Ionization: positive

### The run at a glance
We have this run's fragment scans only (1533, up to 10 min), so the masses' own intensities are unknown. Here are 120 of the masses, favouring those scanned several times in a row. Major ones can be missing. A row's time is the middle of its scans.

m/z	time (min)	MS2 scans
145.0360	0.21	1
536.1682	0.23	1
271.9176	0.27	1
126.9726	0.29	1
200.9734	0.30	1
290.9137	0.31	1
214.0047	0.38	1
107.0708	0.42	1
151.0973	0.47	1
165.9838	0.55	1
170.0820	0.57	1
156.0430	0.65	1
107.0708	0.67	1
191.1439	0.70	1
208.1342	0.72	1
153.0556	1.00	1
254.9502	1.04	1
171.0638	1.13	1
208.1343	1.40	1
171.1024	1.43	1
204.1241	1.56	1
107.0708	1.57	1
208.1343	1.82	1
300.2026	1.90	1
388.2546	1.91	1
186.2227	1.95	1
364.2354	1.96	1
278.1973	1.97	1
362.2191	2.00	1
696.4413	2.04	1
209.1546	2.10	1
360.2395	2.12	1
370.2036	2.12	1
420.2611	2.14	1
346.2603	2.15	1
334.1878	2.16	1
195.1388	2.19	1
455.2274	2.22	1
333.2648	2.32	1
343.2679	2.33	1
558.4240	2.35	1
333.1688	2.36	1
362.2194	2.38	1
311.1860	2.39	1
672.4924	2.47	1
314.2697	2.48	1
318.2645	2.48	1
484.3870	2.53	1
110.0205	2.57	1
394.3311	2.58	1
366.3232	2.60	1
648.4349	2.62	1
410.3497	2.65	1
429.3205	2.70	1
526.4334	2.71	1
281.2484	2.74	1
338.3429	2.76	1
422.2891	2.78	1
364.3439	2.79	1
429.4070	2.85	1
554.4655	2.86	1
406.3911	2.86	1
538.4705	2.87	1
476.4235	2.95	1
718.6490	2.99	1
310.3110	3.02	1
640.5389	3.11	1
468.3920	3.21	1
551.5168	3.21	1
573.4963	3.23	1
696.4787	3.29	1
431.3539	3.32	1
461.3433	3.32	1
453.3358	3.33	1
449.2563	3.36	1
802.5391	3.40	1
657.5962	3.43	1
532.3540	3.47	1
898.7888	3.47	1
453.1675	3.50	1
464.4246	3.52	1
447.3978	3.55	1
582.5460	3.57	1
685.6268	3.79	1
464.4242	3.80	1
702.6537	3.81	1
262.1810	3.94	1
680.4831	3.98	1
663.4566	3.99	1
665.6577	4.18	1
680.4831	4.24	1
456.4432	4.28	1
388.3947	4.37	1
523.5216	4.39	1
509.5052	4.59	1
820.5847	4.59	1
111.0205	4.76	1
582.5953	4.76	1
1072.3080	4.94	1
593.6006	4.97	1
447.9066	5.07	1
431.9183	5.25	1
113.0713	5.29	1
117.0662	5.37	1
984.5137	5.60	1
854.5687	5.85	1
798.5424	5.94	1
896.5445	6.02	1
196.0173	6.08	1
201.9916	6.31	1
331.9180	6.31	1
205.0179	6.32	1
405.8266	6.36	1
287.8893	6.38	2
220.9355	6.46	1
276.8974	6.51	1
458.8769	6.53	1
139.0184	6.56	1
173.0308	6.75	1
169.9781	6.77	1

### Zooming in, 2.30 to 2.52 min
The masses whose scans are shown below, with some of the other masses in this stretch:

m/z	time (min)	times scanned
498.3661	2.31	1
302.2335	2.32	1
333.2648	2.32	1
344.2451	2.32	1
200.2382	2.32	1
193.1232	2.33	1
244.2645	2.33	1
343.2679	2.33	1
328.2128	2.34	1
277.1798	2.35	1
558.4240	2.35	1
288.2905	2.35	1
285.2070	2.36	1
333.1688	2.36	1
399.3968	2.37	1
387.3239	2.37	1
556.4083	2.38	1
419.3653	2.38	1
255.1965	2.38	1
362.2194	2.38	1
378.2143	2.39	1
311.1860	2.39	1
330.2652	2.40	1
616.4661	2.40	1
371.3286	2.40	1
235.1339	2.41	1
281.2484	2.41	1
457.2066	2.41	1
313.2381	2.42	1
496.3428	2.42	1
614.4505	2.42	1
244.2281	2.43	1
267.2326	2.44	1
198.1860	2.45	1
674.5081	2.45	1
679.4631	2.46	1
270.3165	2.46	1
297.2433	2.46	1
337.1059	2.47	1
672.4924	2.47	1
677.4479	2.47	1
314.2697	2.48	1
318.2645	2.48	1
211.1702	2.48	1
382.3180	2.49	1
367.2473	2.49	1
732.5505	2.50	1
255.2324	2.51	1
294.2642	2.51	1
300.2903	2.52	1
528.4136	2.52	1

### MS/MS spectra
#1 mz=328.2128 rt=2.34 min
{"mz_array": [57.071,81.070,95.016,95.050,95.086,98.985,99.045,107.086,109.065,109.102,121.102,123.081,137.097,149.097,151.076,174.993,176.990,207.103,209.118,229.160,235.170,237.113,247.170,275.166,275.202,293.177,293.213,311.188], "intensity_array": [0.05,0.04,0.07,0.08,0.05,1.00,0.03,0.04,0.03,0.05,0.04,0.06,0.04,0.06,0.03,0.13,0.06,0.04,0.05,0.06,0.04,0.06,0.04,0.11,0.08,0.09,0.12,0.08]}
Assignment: Ion formula probably C17H30NO5+. Some main peaks are unassigned, so the spectrum may be mixed.

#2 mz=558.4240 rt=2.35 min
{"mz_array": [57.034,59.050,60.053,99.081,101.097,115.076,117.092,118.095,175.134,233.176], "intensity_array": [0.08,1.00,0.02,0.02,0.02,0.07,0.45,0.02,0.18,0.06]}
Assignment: [M+NH4]+ of C27H56O10: PPG (9), CC(O)COC(C)COC(C)COC(C)COC(C)COC(C)COC(C)COC(C)COC(C)CO, or an isomer much like it. Class: Organooxygen compounds.
Ranked candidates for C27H56O10 [M+NH4]+:
- PPG (9), CC(O)COC(C)COC(C)COC(C)COC(C)COC(C)COC(C)COC(C)COC(C)CO: 0.49
- not listed: 0.51
Fragment ions:
- 57.034 C3H5O+
- 59.050 C3H7O+
- 115.076 C6H11O2+
- 117.092 C6H13O2+
- 175.134 C9H19O3+
- 233.176 C12H25O4+

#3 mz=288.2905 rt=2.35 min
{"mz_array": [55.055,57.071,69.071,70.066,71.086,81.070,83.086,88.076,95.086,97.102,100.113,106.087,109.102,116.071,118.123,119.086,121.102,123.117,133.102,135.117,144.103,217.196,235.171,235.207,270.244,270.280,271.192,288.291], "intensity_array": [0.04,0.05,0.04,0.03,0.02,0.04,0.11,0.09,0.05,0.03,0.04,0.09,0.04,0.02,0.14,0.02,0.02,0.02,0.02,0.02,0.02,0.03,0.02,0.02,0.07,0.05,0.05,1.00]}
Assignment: The ion is C17H38NO2+.
Fragment ions:
- 55.055 C4H7+
- 57.071 C4H9+
- 69.071 C5H9+
- 71.086 C5H11+
- 81.070 C6H9+
- 83.086 C6H11+
- 95.086 C7H11+
- 97.102 C7H13+
- 109.102 C8H13+
- 121.102 C9H13+
- 123.117 C9H15+
- 135.117 C10H15+
- 270.280 C17H36NO+ (loss of H2O)
- 288.291 precursor

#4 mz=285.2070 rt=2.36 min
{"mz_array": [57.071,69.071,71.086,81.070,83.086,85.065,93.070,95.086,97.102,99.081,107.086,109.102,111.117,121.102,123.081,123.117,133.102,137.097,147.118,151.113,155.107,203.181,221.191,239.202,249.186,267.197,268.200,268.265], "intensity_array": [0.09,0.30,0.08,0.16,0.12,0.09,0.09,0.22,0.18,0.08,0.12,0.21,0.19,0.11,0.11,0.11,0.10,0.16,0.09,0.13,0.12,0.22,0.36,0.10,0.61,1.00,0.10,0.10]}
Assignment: Ion C16H29O4+, likely [M+H]+ of C16H28O4; structure open.
Fragment ions:
- 57.071 C4H9+
- 69.071 C5H9+
- 71.086 C5H11+
- 81.070 C6H9+
- 83.086 C6H11+
- 85.065 C5H9O+
- 93.070 C7H9+
- 95.086 C7H11+
- 97.102 C7H13+
- 99.081 C6H11O+
- 107.086 C8H11+
- 109.102 C8H13+
- 111.117 C8H15+
- 121.102 C9H13+
- 123.081 C8H11O+
- 123.117 C9H15+
- 133.102 C10H13+
- 137.097 C9H13O+
- 147.118 C11H15+
- 151.113 C10H15O+
- 155.107 C9H15O2+
- 203.181 C15H23+
- 221.191 C15H25O+ (loss of CH2O2 + H2O)
- 239.202 C15H27O2+ (loss of CH2O2)
- 249.186 C16H25O2+ (loss of 2 H2O)
- 267.197 C16H27O3+ (loss of H2O)

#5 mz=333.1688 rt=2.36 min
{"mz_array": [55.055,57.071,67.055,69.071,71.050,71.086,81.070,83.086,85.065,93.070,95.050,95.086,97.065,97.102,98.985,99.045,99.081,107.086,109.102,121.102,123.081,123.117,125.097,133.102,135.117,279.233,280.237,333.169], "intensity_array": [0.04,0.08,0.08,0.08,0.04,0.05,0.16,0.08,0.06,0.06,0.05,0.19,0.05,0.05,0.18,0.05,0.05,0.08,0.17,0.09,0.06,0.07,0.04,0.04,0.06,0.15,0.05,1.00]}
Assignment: Ion formula probably C17H26NaO5+.
Fragment ions:
- 55.055 C4H7+
- 57.071 C4H9+
- 67.055 C5H7+
- 69.071 C5H9+
- 71.050 C4H7O+
- 71.086 C5H11+
- 81.070 C6H9+
- 83.086 C6H11+
- 85.065 C5H9O+
- 93.070 C7H9+
- 95.050 C6H7O+
- 95.086 C7H11+
- 97.065 C6H9O+
- 97.102 C7H13+
- 99.045 C5H7O2+
- 99.081 C6H11O+
- 107.086 C8H11+
- 109.102 C8H13+
- 121.102 C9H13+
- 123.081 C8H11O+
- 123.117 C9H15+
- 125.097 C8H13O+
- 133.102 C10H13+
- 135.117 C10H15+
- 333.169 precursor

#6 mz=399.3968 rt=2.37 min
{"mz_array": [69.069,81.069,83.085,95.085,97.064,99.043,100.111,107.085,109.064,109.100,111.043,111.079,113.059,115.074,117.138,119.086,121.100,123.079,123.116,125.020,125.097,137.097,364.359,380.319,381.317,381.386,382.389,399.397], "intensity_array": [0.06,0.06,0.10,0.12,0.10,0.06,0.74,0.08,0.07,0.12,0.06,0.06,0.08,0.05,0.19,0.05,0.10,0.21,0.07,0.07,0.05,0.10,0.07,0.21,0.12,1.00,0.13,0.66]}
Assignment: Ion formula probably C24H51N2O2+.

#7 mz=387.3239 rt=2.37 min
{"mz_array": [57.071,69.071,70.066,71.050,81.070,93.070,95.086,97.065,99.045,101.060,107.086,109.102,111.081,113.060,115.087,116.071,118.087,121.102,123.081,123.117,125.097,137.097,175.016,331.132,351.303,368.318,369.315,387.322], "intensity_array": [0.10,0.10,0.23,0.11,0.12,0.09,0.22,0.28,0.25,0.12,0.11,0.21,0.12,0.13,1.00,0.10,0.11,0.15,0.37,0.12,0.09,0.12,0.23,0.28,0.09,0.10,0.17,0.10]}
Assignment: Ion formula probably C21H43N2O4+.
Fragment ions:
- 57.071 C4H9+
- 69.071 C5H9+
- 70.066 C4H8N+
- 71.050 C4H7O+
- 81.070 C6H9+
- 93.070 C7H9+
- 95.086 C7H11+
- 97.065 C6H9O+
- 99.045 C5H7O2+
- 101.060 C5H9O2+
- 107.086 C8H11+
- 109.102 C8H13+
- 111.081 C7H11O+
- 113.060 C6H9O2+
- 115.087 C5H11N2O+
- 116.071 C5H10NO2+
- 118.087 C5H12NO2+
- 121.102 C9H13+
- 123.081 C8H11O+
- 123.117 C9H15+
- 125.097 C8H13O+
- 137.097 C9H13O+
- 351.303 C21H39N2O2+ (loss of 2 H2O)
- 369.315 C21H41N2O3+ (loss of H2O)
- 387.322 precursor

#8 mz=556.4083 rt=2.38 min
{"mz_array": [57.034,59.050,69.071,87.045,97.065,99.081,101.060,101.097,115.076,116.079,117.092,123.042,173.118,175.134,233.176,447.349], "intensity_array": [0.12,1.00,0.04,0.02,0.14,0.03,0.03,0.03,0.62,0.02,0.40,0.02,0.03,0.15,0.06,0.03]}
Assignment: Ion C27H58NO10+, likely [M+NH4]+ of C27H54O10; structure open. Class: Organooxygen compounds.
Ranked candidates for C27H54O10 [M+NH4]+:
- CC(O)COC(C)COC(C)COC(C)COC(C)COC(C)COC(C)COC(C)COCC1CO1 (in silico): 0.11
- CC(CO)OCC(C)OCC(C)OCC(C)OCC(C)OCC(C)OCC(C)OCC(C)OCC1CO1 (in silico): 0.03
- not listed: 0.86
Fragment ions:
- 57.034 C3H5O+
- 59.050 C3H7O+
- 97.065 C6H9O+
- 115.076 C6H11O2+
- 117.092 C6H13O2+
- 175.134 C9H19O3+
- 233.176 C12H25O4+

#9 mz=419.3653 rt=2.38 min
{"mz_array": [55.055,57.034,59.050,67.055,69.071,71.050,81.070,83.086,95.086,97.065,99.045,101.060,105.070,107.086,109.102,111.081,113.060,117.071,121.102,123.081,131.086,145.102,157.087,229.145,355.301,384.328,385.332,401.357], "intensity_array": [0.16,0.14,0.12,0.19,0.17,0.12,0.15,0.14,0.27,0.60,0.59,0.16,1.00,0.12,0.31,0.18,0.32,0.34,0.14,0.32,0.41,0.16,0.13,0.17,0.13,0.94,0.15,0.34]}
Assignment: The ion is C26H47N2O2+. A better scan would help confirm this.
Fragment ions:
- 55.055 C4H7+
- 57.034 C3H5O+
- 59.050 C3H7O+
- 67.055 C5H7+
- 69.071 C5H9+
- 71.050 C4H7O+
- 81.070 C6H9+
- 83.086 C6H11+
- 95.086 C7H11+
- 97.065 C6H9O+
- 99.045 C5H7O2+
- 101.060 C5H9O2+
- 105.070 C8H9+
- 107.086 C8H11+
- 109.102 C8H13+
- 111.081 C7H11O+
- 113.060 C6H9O2+
- 117.071 C9H9+
- 121.102 C9H13+
- 123.081 C8H11O+
- 131.086 C10H11+
- 145.102 C11H13+
- 355.301 C25H39O+
- 384.328 C26H42NO+ (loss of H2O + NH3)

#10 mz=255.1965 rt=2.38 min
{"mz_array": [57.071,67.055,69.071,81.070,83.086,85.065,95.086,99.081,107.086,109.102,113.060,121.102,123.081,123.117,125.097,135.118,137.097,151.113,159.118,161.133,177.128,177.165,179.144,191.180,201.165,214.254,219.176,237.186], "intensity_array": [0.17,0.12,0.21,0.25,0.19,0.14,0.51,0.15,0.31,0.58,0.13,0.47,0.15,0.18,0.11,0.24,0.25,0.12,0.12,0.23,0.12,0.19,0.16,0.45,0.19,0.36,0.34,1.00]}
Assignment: The ion is C15H27O3+.
Fragment ions:
- 57.071 C4H9+
- 67.055 C5H7+
- 69.071 C5H9+
- 81.070 C6H9+
- 83.086 C6H11+
- 85.065 C5H9O+
- 95.086 C7H11+
- 99.081 C6H11O+
- 107.086 C8H11+
- 109.102 C8H13+
- 113.060 C6H9O2+
- 121.102 C9H13+
- 123.081 C8H11O+
- 123.117 C9H15+
- 125.097 C8H13O+
- 135.118 C10H15+
- 137.097 C9H13O+
- 151.113 C10H15O+
- 159.118 C12H15+
- 161.133 C12H17+
- 177.128 C12H17O+
- 177.165 C13H21+ (loss of C2H6O3)
- 179.144 C12H19O+ (loss of C3H8O2)
- 191.180 C14H23+ (loss of CH2O2 + H2O)
- 201.165 C15H21+ (loss of 3 H2O)
- 219.176 C15H23O+ (loss of 2 H2O)
- 237.186 C15H25O2+ (loss of H2O)

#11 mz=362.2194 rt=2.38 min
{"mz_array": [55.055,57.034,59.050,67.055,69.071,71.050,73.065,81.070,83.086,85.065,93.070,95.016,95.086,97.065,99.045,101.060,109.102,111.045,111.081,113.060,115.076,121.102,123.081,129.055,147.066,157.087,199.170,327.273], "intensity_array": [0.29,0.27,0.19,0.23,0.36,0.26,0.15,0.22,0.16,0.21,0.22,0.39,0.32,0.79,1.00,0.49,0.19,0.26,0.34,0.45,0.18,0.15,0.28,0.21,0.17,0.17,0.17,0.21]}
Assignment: Ion formula probably C17H32NO7+.
Ranked candidates for C17H28O7 [M+NH4]+:
- Monic acid A, CC(=CC(=O)O)CC1OCC(CC2OC2C(C)C(C)O)C(O)C1O: 0.33
- CC(=CC(=O)O)C(O)C1OCC(CC=CC(C)C(C)O)C(O)C1O: 0.05
- not listed: 0.62
Fragment ions:
- 55.055 C4H7+
- 57.034 C3H5O+
- 59.050 C3H7O+
- 67.055 C5H7+
- 69.071 C5H9+
- 71.050 C4H7O+
- 73.065 C4H9O+
- 81.070 C6H9+
- 83.086 C6H11+
- 85.065 C5H9O+
- 93.070 C7H9+
- 95.086 C7H11+
- 97.065 C6H9O+
- 99.045 C5H7O2+
- 101.060 C5H9O2+
- 109.102 C8H13+
- 111.045 C6H7O2+
- 111.081 C7H11O+
- 113.060 C6H9O2+
- 115.076 C6H11O2+
- 121.102 C9H13+
- 123.081 C8H11O+
- 129.055 C6H9O3+
- 147.066 C6H11O4+
- 157.087 C8H13O3+
- 199.170 C12H23O2+

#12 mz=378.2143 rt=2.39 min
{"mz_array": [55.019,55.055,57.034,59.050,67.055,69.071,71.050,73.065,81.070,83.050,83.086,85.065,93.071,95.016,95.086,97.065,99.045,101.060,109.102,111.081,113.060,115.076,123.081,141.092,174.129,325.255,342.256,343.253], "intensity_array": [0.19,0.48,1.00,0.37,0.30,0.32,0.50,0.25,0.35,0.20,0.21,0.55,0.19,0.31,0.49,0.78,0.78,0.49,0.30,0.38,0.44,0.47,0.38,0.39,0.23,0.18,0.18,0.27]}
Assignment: The ion is C17H32NO8+.
Fragment ions:
- 55.019 C3H3O+
- 55.055 C4H7+
- 57.034 C3H5O+
- 59.050 C3H7O+
- 67.055 C5H7+
- 69.071 C5H9+
- 71.050 C4H7O+
- 73.065 C4H9O+
- 81.070 C6H9+
- 83.050 C5H7O+
- 83.086 C6H11+
- 85.065 C5H9O+
- 93.071 C7H9+
- 95.086 C7H11+
- 97.065 C6H9O+
- 99.045 C5H7O2+
- 101.060 C5H9O2+
- 109.102 C8H13+
- 111.081 C7H11O+
- 113.060 C6H9O2+
- 115.076 C6H11O2+
- 123.081 C8H11O+
- 141.092 C8H13O2+
- 174.129 C12H16N+

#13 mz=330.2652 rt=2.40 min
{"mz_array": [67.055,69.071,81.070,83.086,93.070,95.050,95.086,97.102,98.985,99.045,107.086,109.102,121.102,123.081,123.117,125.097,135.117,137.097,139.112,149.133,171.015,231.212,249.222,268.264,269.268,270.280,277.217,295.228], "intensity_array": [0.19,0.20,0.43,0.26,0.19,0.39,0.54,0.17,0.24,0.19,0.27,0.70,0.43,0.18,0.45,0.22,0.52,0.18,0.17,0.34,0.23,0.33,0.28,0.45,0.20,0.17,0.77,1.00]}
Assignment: The ion is C18H36NO4+.
Fragment ions:
- 67.055 C5H7+
- 69.071 C5H9+
- 81.070 C6H9+
- 83.086 C6H11+
- 93.070 C7H9+
- 95.050 C6H7O+
- 95.086 C7H11+
- 97.102 C7H13+
- 99.045 C5H7O2+
- 107.086 C8H11+
- 109.102 C8H13+
- 121.102 C9H13+
- 123.081 C8H11O+
- 123.117 C9H15+
- 125.097 C8H13O+
- 135.117 C10H15+
- 137.097 C9H13O+
- 139.112 C9H15O+
- 149.133 C11H17+
- 231.212 C17H27+
- 249.222 C17H29O+
- 268.264 C17H34NO+ (loss of CH2O3)
- 277.217 C18H29O2+ (loss of 2 H2O + NH3)
- 295.228 C18H31O3+ (loss of H2O + NH3)

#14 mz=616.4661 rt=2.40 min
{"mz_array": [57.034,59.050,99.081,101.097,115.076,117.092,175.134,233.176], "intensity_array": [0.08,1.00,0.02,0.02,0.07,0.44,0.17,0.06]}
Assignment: [M+NH4]+ of C30H62O11: PPG (10), CC(O)COC(C)COC(C)COC(C)COC(C)COC(C)COC(C)COC(C)COC(C)COC(C)CO, or an isomer much like it.
Ranked candidates for C30H62O11 [M+NH4]+:
- PPG (10), CC(O)COC(C)COC(C)COC(C)COC(C)COC(C)COC(C)COC(C)COC(C)COC(C)CO: 0.41
- CC(O)COC(C)COC(C)COC(C)COC(C)COCC(C)OCC(C)OCC(C)OCC(C)OCC(C)O: 0.06
- not listed: 0.53
Fragment ions:
- 57.034 C3H5O+
- 59.050 C3H7O+
- 115.076 C6H11O2+
- 117.092 C6H13O2+
- 175.134 C9H19O3+
- 233.176 C12H25O4+

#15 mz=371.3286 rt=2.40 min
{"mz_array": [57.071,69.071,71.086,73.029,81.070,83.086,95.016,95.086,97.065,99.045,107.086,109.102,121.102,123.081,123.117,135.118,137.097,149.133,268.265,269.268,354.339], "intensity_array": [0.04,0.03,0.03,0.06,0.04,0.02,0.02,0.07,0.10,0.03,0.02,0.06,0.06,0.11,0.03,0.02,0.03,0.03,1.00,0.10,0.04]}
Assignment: Tentative: Myristamidopropyl betaine (C21H43N2O3, [M]+), CCCCCCCCCCCCCC(=O)NCCC[N+](C)(C)CC(=O)O, or a close isomer. The spectrum does not place double bonds or branches.
Fragment ions:
- 57.071 C4H9+
- 69.071 C5H9+
- 71.086 C5H11+
- 81.070 C6H9+
- 83.086 C6H11+
- 95.086 C7H11+
- 109.102 C8H13+
- 123.117 C9H15+
- 268.265 C17H34NO+

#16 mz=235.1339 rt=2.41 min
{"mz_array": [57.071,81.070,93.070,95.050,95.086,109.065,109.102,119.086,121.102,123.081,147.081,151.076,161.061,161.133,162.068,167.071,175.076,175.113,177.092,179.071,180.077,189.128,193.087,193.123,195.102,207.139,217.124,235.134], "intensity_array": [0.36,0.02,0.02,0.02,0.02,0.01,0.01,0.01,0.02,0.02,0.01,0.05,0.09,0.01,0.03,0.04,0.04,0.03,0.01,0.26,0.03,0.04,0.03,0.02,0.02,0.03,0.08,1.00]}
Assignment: The ion is C14H19O3+.
Fragment ions:
- 57.071 C4H9+
- 81.070 C6H9+
- 93.070 C7H9+
- 95.050 C6H7O+
- 95.086 C7H11+
- 121.102 C9H13+
- 123.081 C8H11O+
- 151.076 C9H11O2+ (loss of C5H8O)
- 161.061 C10H9O2+ (loss of C4H10O)
- 167.071 C9H11O3+ (loss of C5H8)
- 175.076 C11H11O2+ (loss of C3H8O)
- 175.113 C12H15O+ (loss of C2H4O2)
- 179.071 C10H11O3+ (loss of C4H8)
- 189.128 C13H17O+ (loss of CH2O2)
- 193.087 C11H13O3+ (loss of C3H6)
- 193.123 C12H17O2+ (loss of C2H2O)
- 195.102 C11H15O3+ (loss of C3H4)
- 207.139 C13H19O2+ (loss of CO)
- 217.124 C14H17O2+ (loss of H2O)
- 235.134 precursor

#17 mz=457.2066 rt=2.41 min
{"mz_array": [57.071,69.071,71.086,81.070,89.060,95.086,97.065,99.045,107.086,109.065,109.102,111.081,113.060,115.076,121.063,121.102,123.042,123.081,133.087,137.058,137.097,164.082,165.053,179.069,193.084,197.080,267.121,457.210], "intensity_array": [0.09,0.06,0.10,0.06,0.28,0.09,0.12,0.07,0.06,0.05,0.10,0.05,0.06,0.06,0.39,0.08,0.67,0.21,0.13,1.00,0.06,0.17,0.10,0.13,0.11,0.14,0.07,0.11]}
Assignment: Ion C20H34NaO10+, likely [M+Na]+ of C20H34O10; structure open.
Fragment ions:
- 57.071 C4H9+
- 69.071 C5H9+
- 71.086 C5H11+
- 81.070 C6H9+
- 89.060 C4H9O2+
- 95.086 C7H11+
- 97.065 C6H9O+
- 99.045 C5H7O2+
- 107.086 C8H11+
- 109.065 C7H9O+
- 109.102 C8H13+
- 111.081 C7H11O+
- 113.060 C6H9O2+
- 115.076 C6H11O2+
- 121.063 C6H10NaO+
- 121.102 C9H13+
- 123.042 C5H8NaO2+
- 123.081 C8H11O+
- 133.087 C6H13O3+
- 137.058 C6H10NaO2+
- 137.097 C9H13O+
- 165.053 C7H10NaO3+
- 179.069 C8H12NaO3+
- 193.084 C9H14NaO3+
- 197.080 C8H14NaO4+
- 267.121 C12H20NaO5+
- 457.210 precursor

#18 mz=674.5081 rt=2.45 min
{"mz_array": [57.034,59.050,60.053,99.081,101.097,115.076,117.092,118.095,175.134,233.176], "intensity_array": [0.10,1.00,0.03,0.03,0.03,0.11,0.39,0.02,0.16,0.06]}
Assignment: [M+NH4]+ of C33H68O12: PPG (11), CC(O)COC(C)COC(C)COC(C)COC(C)COC(C)COC(C)COC(C)COC(C)COC(C)COC(C)CO, or an isomer much like it. Class: Organooxygen compounds.
Ranked candidates for C33H68O12 [M+NH4]+:
- PPG (11), CC(O)COC(C)COC(C)COC(C)COC(C)COC(C)COC(C)COC(C)COC(C)COC(C)COC(C)CO: 0.47
- not listed: 0.53
Fragment ions:
- 57.034 C3H5O+
- 59.050 C3H7O+
- 115.076 C6H11O2+
- 117.092 C6H13O2+
- 175.134 C9H19O3+
- 233.176 C12H25O4+

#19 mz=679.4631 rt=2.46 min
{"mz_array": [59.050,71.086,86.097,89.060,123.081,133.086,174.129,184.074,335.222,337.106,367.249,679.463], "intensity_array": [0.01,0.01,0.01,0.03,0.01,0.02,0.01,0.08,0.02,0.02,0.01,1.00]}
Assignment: Appears at about the same time as scan 18, and together they fit one molecule, C33H68O12, as [M+NH4]+ there and [M+Na]+ here. Without that clue: By mass alone: 174.129 C12H16N+, 133.086 C6H13O3+, 123.081 C8H11O+, 89.060 C4H9O2+, 86.097 C5H12N+, 71.086 C5H11+, 59.050 C3H7O+. Often a marker: 133.086 (polyethylene glycol unit), 89.060 (polyethylene glycol unit); isomers are possible. No confident formula. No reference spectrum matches.

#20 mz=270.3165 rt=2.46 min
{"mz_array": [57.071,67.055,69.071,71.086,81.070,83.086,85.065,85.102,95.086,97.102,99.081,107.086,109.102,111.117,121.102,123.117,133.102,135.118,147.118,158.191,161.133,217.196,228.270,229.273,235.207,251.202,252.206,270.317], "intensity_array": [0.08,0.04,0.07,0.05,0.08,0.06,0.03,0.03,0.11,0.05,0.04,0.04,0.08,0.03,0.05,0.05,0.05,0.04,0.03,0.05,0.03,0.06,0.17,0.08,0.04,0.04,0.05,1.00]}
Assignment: Ion formula probably C18H40N+.

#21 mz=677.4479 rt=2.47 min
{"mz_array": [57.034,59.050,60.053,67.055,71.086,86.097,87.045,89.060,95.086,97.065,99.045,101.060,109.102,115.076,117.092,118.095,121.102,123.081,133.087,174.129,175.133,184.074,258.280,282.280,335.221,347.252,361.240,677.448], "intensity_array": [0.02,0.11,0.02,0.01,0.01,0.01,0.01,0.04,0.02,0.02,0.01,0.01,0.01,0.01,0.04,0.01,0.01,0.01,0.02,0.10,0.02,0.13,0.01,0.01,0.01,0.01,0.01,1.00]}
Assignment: By mass alone: 174.129 C12H16N+, 133.087 C6H13O3+, 123.081 C8H11O+, 121.102 C9H13+, 117.092 C6H13O2+, 109.102 C8H13+, 101.060 C5H9O2+, 99.045 C5H7O2+, 97.065 C6H9O+, 95.086 C7H11+, 89.060 C4H9O2+, 87.045 C4H7O2+, 86.097 C5H12N+, 71.086 C5H11+, 59.050 C3H7O+, 57.034 C3H5O+. Often a marker: 133.087 (polyethylene glycol unit), 89.060 (polyethylene glycol unit); isomers are possible. No confident formula. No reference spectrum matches.

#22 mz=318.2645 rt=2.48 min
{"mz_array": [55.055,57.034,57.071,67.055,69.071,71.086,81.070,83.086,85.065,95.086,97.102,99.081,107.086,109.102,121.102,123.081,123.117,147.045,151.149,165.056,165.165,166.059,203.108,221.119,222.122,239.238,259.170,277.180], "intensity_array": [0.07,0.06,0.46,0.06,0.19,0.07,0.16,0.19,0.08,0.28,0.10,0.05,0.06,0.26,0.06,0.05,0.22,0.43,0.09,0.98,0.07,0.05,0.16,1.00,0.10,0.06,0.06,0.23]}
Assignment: By mass alone: 109.102 C8H13+, 107.086 C8H11+, 99.081 C6H11O+, 97.102 C7H13+, 95.086 C7H11+, 85.065 C5H9O+, 83.086 C6H11+, 81.070 C6H9+, 71.086 C5H11+, 69.071 C5H9+, 67.055 C5H7+, 57.071 C4H9+, 57.034 C3H5O+, 55.055 C4H7+. No confident formula. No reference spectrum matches.

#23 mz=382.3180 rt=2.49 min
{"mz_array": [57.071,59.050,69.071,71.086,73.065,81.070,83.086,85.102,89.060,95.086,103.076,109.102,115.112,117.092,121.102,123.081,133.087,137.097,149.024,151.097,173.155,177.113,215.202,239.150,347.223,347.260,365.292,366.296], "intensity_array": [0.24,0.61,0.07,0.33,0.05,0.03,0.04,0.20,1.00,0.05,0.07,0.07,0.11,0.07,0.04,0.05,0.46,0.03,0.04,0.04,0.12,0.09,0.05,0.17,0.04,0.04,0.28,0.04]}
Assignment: [M+NH4]+ of C19H40O6; a weak lead is 3,6,9,12,15-Pentaoxatetracosan-1-ol, CCCCCCCCCOCCOCCOCCOCCOCCO or something close to it. Class: Organooxygen compounds.
Ranked candidates for C19H40O6 [M+NH4]+:
- 3,6,9,12,15-Pentaoxatetracosan-1-ol, CCCCCCCCCOCCOCCOCCOCCOCCO: 0.31
- CC(C)CCCCCCOCCOCCOCCOCCOCCO: 0.06
- CCC(C)CCCCCOCCOCCOCCOCCOCCO: 0.05
- not listed: 0.58
Fragment ions:
- 57.071 C4H9+
- 59.050 C3H7O+
- 69.071 C5H9+
- 71.086 C5H11+
- 73.065 C4H9O+
- 85.102 C6H13+
- 89.060 C4H9O2+
- 95.086 C7H11+
- 103.076 C5H11O2+
- 109.102 C8H13+
- 115.112 C7H15O+
- 117.092 C6H13O2+
- 123.081 C8H11O+
- 133.087 C6H13O3+
- 151.097 C6H15O4+
- 173.155 C10H21O2+
- 177.113 C8H17O4+
- 239.150 C10H23O6+
- 365.292 C19H41O6+ (loss of NH3)

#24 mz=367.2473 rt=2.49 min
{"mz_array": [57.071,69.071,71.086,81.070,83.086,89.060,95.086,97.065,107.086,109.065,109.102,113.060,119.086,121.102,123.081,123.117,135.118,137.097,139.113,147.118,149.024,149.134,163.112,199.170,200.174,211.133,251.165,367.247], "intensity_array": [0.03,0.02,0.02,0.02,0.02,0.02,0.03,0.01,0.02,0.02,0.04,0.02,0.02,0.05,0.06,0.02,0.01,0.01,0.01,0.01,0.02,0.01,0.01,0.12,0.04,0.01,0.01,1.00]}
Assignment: Ion formula probably C19H36NaO5+.
Fragment ions:
- 57.071 C4H9+
- 69.071 C5H9+
- 71.086 C5H11+
- 81.070 C6H9+
- 83.086 C6H11+
- 95.086 C7H11+
- 97.065 C6H9O+
- 107.086 C8H11+
- 109.065 C7H9O+
- 109.102 C8H13+
- 113.060 C6H9O2+
- 119.086 C9H11+
- 121.102 C9H13+
- 123.081 C8H11O+
- 123.117 C9H15+
- 135.118 C10H15+
- 137.097 C9H13O+
- 139.113 C9H15O+
- 147.118 C11H15+
- 149.134 C11H17+
- 163.112 C11H15O+
- 199.170 C12H23O2+
- 211.133 C12H19O3+
- 367.247 precursor

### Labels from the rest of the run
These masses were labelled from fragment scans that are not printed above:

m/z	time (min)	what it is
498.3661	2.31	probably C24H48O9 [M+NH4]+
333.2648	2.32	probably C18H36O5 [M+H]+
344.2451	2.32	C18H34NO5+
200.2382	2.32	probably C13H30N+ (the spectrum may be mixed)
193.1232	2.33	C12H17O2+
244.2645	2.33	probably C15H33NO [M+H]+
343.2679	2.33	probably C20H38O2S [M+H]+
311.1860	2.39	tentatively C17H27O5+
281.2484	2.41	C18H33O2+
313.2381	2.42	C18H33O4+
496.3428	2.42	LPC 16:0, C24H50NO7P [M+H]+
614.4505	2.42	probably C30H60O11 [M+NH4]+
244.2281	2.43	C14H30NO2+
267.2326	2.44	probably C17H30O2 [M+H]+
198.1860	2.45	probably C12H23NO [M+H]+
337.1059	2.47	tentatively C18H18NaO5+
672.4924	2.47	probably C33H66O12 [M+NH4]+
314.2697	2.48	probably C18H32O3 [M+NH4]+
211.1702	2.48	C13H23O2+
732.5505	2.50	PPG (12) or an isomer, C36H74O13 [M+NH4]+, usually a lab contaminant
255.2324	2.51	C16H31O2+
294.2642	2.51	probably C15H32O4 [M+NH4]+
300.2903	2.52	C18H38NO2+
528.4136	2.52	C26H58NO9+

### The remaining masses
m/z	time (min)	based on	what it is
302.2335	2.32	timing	probably [M+NH4]+ of the molecule that gives 285.2070 (C16H28O4)
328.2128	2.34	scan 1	tentatively C17H30NO5+ (the spectrum may be mixed)
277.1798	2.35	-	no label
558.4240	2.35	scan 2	PPG (9) or an isomer, C27H56O10 [M+NH4]+, usually a lab contaminant
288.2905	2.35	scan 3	C17H38NO2+
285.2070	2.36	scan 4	probably C16H28O4 [M+H]+
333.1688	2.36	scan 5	tentatively C17H26NaO5+
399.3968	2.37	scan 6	tentatively C24H51N2O2+
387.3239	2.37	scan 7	tentatively C21H43N2O4+
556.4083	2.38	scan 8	probably C27H54O10 [M+NH4]+
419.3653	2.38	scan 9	probably C26H47N2O2+
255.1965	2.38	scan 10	C15H27O3+
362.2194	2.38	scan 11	tentatively C17H32NO7+
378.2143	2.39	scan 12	C17H32NO8+
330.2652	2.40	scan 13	C18H36NO4+
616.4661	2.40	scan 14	PPG (10) or an isomer, C30H62O11 [M+NH4]+, usually a lab contaminant
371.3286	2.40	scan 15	tentatively Myristamidopropyl betaine or an isomer, C21H43N2O3 [M]+, usually a lab contaminant
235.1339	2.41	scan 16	C14H19O3+
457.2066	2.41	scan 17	probably C20H34O10 [M+Na]+
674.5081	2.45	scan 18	PPG (11) or an isomer, C33H68O12 [M+NH4]+, usually a lab contaminant
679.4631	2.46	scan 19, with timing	probably [M+Na]+ of the molecule that gives 674.5081 (PPG (11) or an isomer), usually a lab contaminant
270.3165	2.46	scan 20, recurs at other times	tentatively C18H40N+ (perhaps background, or a peak's tail)
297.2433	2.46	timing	probably [M+H]+ of the molecule that gives 314.2697 (C18H32O3)
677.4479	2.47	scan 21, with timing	probably [M+Na]+ of the molecule that gives 672.4924 (C33H66O12)
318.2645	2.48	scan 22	no label
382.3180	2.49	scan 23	tentatively 3,6,9,12,15-Pentaoxatetracosan-1-ol or an isomer, C19H40O6 [M+NH4]+, usually a lab contaminant
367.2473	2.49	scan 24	tentatively C19H36NaO5+

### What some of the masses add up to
- At 2.36 min, 2 masses probably come from one molecule, C16H28O4: 285.2070 [M+H]+ and 302.2335 [M+NH4]+.
- At 2.45 min, 2 masses probably come from one molecule, PPG (11) or an isomer (C33H68O12), usually a lab contaminant: 674.5081 [M+NH4]+ and 679.4631 [M+Na]+.
- At 2.47 min, 2 masses probably come from one molecule, C33H66O12: 672.4924 [M+NH4]+ and 677.4479 [M+Na]+.
- At 2.48 min, 2 masses probably come from one molecule, C18H32O3: 314.2697 [M+NH4]+ and 297.2433 [M+H]+.